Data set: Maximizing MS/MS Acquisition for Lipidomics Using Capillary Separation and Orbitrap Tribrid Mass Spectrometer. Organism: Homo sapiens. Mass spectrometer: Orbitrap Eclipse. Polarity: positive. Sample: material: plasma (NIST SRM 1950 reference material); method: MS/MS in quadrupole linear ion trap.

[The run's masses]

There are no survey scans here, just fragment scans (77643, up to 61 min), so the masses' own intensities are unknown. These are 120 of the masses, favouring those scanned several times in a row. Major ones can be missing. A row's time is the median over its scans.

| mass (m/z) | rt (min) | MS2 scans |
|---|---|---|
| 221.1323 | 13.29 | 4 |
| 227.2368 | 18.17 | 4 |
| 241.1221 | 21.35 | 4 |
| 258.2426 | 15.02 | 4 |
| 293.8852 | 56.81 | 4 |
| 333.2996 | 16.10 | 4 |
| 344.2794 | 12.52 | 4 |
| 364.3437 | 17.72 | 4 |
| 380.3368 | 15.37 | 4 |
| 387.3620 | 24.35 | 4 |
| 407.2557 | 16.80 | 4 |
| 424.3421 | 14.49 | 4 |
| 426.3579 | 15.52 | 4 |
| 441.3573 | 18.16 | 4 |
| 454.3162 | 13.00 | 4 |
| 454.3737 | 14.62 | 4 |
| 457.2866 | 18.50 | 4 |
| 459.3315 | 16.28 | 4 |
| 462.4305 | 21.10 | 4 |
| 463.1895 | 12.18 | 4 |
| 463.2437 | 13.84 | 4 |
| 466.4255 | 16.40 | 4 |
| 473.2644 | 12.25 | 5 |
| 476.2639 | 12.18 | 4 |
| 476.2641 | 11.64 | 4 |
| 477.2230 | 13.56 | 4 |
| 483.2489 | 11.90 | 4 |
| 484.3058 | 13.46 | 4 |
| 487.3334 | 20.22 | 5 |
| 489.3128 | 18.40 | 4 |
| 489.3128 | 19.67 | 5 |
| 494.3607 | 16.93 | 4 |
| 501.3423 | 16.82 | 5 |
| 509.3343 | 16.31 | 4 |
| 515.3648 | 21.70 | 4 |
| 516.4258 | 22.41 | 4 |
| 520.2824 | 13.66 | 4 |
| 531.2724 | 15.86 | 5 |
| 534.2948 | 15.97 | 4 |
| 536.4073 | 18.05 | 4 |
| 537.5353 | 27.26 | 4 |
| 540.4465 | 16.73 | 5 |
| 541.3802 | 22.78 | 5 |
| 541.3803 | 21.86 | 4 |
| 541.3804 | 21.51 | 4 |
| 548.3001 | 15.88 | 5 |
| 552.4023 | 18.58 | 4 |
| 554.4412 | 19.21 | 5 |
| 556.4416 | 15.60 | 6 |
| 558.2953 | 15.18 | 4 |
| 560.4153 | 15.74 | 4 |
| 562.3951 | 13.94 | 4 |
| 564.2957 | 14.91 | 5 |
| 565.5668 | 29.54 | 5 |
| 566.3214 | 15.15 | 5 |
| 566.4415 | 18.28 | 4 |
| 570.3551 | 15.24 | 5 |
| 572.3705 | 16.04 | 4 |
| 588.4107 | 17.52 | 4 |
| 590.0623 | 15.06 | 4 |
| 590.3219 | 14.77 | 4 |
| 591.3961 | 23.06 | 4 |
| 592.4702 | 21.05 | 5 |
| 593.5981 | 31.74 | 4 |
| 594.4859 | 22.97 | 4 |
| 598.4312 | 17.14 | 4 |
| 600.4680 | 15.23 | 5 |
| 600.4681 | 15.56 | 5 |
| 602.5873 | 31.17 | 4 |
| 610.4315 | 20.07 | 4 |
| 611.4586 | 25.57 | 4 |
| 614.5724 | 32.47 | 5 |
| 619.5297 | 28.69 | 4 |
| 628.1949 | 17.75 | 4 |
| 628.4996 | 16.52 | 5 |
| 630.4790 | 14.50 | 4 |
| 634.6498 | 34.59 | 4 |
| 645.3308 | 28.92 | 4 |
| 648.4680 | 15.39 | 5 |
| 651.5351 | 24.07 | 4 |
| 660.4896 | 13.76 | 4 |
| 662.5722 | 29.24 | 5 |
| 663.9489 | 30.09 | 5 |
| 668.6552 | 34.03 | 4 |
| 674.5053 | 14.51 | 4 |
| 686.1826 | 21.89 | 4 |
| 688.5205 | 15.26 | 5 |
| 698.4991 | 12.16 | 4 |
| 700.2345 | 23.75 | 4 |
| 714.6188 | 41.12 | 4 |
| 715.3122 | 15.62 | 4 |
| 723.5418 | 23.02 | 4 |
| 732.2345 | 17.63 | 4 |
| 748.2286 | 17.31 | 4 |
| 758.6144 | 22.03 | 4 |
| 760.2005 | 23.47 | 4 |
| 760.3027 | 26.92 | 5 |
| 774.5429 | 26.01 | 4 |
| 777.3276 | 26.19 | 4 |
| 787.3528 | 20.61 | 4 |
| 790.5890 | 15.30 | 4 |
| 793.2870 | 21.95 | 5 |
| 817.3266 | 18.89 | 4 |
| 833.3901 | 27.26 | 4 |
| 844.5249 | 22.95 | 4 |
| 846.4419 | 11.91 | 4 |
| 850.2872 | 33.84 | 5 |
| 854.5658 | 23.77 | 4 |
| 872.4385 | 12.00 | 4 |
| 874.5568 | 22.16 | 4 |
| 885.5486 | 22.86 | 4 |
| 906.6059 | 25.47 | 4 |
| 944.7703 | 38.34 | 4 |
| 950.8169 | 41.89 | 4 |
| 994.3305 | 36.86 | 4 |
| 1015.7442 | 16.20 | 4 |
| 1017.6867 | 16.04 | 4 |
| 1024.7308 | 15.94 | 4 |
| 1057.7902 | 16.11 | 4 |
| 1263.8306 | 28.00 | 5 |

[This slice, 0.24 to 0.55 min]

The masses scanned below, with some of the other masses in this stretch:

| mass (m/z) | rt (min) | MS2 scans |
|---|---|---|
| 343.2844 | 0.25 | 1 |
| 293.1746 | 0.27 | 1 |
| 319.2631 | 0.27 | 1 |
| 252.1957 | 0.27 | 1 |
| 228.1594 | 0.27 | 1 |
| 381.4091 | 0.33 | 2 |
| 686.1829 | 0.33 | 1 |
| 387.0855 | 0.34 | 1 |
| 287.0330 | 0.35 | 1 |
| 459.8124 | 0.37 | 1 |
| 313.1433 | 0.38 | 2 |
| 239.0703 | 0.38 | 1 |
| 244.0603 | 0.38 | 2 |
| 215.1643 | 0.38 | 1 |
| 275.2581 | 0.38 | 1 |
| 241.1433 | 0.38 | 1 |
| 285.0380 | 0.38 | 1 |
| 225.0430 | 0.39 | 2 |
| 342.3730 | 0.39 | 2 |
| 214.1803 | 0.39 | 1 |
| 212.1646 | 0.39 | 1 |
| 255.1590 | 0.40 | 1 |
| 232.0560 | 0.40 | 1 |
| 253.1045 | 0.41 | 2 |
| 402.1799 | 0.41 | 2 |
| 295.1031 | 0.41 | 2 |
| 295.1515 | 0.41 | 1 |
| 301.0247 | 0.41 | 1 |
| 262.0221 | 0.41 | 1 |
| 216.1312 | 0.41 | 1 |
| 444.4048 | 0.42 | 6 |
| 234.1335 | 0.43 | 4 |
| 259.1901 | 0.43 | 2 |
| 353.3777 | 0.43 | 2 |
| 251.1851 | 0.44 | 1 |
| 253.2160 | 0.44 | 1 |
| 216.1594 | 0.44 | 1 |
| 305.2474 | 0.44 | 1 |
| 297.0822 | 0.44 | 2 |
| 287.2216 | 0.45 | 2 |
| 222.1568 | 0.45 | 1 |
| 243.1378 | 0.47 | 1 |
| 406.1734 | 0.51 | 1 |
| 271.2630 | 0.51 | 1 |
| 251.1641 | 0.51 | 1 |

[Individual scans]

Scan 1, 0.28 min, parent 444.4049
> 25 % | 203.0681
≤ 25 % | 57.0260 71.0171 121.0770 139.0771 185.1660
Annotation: Best ion formula, uncertain: C26H54NO4+. Much of the strong signal is not assigned to this ion.

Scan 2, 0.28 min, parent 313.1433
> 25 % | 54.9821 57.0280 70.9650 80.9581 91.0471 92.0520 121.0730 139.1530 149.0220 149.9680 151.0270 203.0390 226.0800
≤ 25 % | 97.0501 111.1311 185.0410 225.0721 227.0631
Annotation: Best ion formula, uncertain: C19H21O4+. Much of the strong signal is not assigned to this ion.

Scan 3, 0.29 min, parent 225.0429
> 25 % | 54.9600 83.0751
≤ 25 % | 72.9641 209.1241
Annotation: Likely inorganic or metal-containing ion. Confidence 0.80.

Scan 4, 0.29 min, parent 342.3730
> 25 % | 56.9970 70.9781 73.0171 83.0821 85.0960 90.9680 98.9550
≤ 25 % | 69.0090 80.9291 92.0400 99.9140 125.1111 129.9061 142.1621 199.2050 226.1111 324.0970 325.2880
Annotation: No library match. No confident formula.

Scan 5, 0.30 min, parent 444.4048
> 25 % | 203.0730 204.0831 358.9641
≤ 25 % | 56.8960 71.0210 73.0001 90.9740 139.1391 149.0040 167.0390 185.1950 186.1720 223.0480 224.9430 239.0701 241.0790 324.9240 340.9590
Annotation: Best ion formula, uncertain: C26H54NO4+. This scan alone may not settle the call. Much of the strong signal is not assigned to this ion.

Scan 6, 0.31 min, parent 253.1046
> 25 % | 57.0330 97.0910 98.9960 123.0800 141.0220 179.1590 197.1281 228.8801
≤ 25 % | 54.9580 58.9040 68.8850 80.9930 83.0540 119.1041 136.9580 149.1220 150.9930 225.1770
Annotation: Best ion formula, uncertain: C11H18NaO5+. This spectrum alone may not be enough to confirm it. Much of the strong signal is not assigned to this ion.

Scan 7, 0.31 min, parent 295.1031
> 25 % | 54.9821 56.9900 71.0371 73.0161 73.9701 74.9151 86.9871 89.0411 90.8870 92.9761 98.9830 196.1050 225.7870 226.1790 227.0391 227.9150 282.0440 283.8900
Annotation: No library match. No confident formula. Neutral losses: C5H8 to 227.0391.

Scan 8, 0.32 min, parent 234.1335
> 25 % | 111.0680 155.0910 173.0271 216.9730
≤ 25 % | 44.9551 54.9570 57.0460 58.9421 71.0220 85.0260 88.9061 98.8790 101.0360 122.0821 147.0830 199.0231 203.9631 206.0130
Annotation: Best ion formula, uncertain: C10H20NO5+. Much of the strong signal is not assigned to this ion.

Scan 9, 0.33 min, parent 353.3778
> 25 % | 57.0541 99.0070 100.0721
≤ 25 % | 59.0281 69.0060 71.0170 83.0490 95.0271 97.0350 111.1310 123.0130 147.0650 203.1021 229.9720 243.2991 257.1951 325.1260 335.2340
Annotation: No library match. No confident formula.

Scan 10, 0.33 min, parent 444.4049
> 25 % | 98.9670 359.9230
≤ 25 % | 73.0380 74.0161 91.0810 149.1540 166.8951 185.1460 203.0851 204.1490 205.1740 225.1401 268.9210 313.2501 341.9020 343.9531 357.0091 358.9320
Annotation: Best ion formula, uncertain: C26H54NO4+. This scan alone may not settle the call. Much of the strong signal is not assigned to this ion.

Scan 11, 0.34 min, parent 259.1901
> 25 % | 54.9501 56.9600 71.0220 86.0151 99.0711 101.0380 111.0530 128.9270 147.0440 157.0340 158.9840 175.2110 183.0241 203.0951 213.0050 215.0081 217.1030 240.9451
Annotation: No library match. No confident formula.

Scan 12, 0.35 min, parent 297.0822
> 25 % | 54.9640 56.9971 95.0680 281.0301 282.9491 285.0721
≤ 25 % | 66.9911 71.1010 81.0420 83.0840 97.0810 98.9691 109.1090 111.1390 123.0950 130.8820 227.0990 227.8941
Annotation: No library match. No confident formula.

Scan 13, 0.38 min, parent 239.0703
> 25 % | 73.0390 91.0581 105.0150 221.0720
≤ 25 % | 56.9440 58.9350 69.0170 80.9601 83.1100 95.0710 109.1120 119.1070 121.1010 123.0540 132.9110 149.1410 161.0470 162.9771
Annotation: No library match. No confident formula.

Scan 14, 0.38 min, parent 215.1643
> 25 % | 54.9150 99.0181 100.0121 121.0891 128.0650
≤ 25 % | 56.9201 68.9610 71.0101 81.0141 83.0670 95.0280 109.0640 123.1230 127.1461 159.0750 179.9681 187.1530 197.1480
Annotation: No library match. No confident formula.

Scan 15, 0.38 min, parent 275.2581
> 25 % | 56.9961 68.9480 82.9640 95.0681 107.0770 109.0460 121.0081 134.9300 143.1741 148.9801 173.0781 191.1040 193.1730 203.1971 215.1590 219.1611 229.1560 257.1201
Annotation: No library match. No confident formula.

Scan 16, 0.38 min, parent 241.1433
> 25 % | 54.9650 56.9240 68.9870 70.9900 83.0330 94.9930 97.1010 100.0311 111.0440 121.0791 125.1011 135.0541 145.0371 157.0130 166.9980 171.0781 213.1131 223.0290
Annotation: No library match. No confident formula.

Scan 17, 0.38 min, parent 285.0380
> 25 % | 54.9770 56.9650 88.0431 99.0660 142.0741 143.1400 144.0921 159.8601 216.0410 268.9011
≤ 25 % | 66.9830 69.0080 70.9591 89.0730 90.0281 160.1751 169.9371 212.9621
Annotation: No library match. No confident formula.

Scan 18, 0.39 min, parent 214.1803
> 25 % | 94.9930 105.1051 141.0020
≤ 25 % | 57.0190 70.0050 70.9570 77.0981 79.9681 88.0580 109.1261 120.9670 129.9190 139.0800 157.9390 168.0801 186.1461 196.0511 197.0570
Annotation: Best ion formula, uncertain: C12H24NO2+. Much of the strong signal is not assigned to this ion.

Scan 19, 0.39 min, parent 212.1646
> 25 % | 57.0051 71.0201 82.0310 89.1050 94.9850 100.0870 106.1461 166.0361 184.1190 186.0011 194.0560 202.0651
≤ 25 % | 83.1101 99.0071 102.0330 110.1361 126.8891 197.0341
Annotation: Best ion formula, uncertain: C12H22NO2+. Much of the strong signal is not assigned to this ion.

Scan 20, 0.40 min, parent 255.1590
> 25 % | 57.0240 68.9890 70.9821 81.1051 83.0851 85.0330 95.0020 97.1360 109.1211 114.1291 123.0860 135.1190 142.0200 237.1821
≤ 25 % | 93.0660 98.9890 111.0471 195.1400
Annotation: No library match. No confident formula.

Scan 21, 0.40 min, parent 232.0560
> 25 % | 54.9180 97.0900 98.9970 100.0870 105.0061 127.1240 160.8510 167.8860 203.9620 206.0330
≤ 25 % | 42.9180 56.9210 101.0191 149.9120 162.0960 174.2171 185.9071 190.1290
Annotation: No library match. No confident formula.

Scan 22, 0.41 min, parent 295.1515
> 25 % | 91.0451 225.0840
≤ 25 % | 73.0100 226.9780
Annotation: Best ion formula, uncertain: C14H24NaO5+. Another ion of the same compound would help confirm this. Much of the strong signal is not assigned to this ion.

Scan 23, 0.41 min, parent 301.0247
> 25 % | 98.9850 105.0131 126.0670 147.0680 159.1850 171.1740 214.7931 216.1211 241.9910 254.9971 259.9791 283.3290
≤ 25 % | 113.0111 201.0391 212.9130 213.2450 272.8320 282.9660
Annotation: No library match. No confident formula.

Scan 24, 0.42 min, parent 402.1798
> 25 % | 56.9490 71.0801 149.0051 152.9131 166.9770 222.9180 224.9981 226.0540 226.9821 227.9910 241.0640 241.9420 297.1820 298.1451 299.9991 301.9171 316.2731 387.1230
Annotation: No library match. No confident formula.

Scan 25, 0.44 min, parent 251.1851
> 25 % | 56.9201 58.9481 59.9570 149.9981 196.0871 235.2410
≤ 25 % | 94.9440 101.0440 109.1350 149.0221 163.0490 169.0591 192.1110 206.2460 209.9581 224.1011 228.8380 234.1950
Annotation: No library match. No confident formula. Neutral losses: C3H9N to 192.1110.

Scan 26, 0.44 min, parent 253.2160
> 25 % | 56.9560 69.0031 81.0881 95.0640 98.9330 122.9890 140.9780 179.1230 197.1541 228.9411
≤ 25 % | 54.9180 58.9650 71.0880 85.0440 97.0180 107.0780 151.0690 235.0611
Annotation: Best ion formula, uncertain: C16H29O2+. Much of the strong signal is not assigned to this ion.

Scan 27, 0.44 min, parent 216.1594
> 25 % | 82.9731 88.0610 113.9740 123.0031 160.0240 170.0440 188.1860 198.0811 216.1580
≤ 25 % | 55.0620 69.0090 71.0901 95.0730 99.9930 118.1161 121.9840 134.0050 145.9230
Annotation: Best ion formula, uncertain: C11H22NO3+. Much of the strong signal is not assigned to this ion.

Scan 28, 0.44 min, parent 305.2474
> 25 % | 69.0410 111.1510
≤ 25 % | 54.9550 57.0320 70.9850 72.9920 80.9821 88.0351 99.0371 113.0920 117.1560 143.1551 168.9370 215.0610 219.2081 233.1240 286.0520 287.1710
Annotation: Best ion formula, uncertain: C20H33O2+. Much of the strong signal is not assigned to this ion.

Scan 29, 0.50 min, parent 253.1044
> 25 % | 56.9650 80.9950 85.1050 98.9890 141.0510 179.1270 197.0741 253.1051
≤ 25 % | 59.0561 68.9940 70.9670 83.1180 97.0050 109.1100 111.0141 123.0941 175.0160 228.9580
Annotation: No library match. No confident formula.

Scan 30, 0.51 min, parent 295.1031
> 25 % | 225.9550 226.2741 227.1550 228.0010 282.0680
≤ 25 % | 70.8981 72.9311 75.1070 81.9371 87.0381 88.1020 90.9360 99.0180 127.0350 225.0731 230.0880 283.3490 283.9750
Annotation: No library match. No confident formula.

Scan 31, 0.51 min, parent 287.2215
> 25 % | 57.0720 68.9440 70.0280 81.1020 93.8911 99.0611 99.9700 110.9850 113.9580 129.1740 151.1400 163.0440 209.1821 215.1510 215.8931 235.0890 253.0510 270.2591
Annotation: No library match. No confident formula.

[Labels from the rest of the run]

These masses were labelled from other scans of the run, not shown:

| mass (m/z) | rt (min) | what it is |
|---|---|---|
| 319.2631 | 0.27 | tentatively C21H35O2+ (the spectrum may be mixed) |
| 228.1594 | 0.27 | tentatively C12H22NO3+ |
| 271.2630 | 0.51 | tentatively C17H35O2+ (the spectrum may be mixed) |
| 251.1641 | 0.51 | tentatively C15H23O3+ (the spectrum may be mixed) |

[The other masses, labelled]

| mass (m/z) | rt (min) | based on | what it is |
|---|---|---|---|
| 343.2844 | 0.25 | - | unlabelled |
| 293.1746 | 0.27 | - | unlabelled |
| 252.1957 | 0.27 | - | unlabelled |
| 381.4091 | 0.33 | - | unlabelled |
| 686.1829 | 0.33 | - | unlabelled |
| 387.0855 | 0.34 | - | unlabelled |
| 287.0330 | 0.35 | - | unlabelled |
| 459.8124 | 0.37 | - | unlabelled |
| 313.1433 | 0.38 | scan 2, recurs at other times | tentatively C19H21O4+ (the spectrum may be mixed) (perhaps background, or a peak's tail) |
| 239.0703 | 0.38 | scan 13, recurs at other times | unlabelled (perhaps background, or a peak's tail) |
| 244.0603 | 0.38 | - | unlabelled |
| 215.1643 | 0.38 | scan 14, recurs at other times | unlabelled (perhaps background, or a peak's tail) |
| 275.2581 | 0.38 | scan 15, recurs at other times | unlabelled (perhaps background, or a peak's tail) |
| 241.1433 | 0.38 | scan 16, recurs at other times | unlabelled (perhaps background, or a peak's tail) |
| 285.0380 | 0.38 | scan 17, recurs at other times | unlabelled (perhaps background, or a peak's tail) |
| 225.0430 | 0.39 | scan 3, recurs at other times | probably an inorganic or metal-containing ion (perhaps background, or a peak's tail) |
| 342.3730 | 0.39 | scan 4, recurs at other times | unlabelled (perhaps background, or a peak's tail) |
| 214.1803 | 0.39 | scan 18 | tentatively C12H24NO2+ (the spectrum may be mixed) |
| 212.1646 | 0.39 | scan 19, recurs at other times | tentatively C12H22NO2+ (the spectrum may be mixed) (perhaps background, or a peak's tail) |
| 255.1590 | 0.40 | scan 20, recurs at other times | unlabelled (perhaps background, or a peak's tail) |
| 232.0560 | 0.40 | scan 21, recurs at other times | unlabelled (perhaps background, or a peak's tail) |
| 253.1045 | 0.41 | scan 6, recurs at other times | tentatively C11H18NaO5+ (the spectrum may be mixed) (perhaps background, or a peak's tail) |
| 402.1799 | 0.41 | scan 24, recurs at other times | unlabelled (perhaps background, or a peak's tail) |
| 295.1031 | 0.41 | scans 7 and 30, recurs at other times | unlabelled (perhaps background, or a peak's tail) |
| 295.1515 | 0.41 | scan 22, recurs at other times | tentatively C14H24NaO5+ (the spectrum may be mixed) (perhaps background, or a peak's tail) |
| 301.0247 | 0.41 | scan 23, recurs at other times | unlabelled (perhaps background, or a peak's tail) |
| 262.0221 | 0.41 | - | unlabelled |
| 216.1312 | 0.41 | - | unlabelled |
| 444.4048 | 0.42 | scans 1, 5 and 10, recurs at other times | tentatively C26H54NO4+ (the spectrum may be mixed) (perhaps background, or a peak's tail) |
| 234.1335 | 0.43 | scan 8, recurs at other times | tentatively C10H20NO5+ (the spectrum may be mixed) (perhaps background, or a peak's tail) |
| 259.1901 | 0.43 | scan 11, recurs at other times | unlabelled (perhaps background, or a peak's tail) |
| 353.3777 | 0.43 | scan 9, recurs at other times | unlabelled (perhaps background, or a peak's tail) |
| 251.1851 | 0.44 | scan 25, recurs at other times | unlabelled (perhaps background, or a peak's tail) |
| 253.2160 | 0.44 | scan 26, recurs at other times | tentatively C16H29O2+ (the spectrum may be mixed) (perhaps background, or a peak's tail) |
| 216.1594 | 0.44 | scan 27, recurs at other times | tentatively C11H22NO3+ (the spectrum may be mixed) (perhaps background, or a peak's tail) |
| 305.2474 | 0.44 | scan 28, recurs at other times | tentatively C20H33O2+ (the spectrum may be mixed) (perhaps background, or a peak's tail) |
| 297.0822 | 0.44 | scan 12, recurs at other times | unlabelled (perhaps background, or a peak's tail) |
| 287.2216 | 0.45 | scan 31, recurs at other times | unlabelled (perhaps background, or a peak's tail) |
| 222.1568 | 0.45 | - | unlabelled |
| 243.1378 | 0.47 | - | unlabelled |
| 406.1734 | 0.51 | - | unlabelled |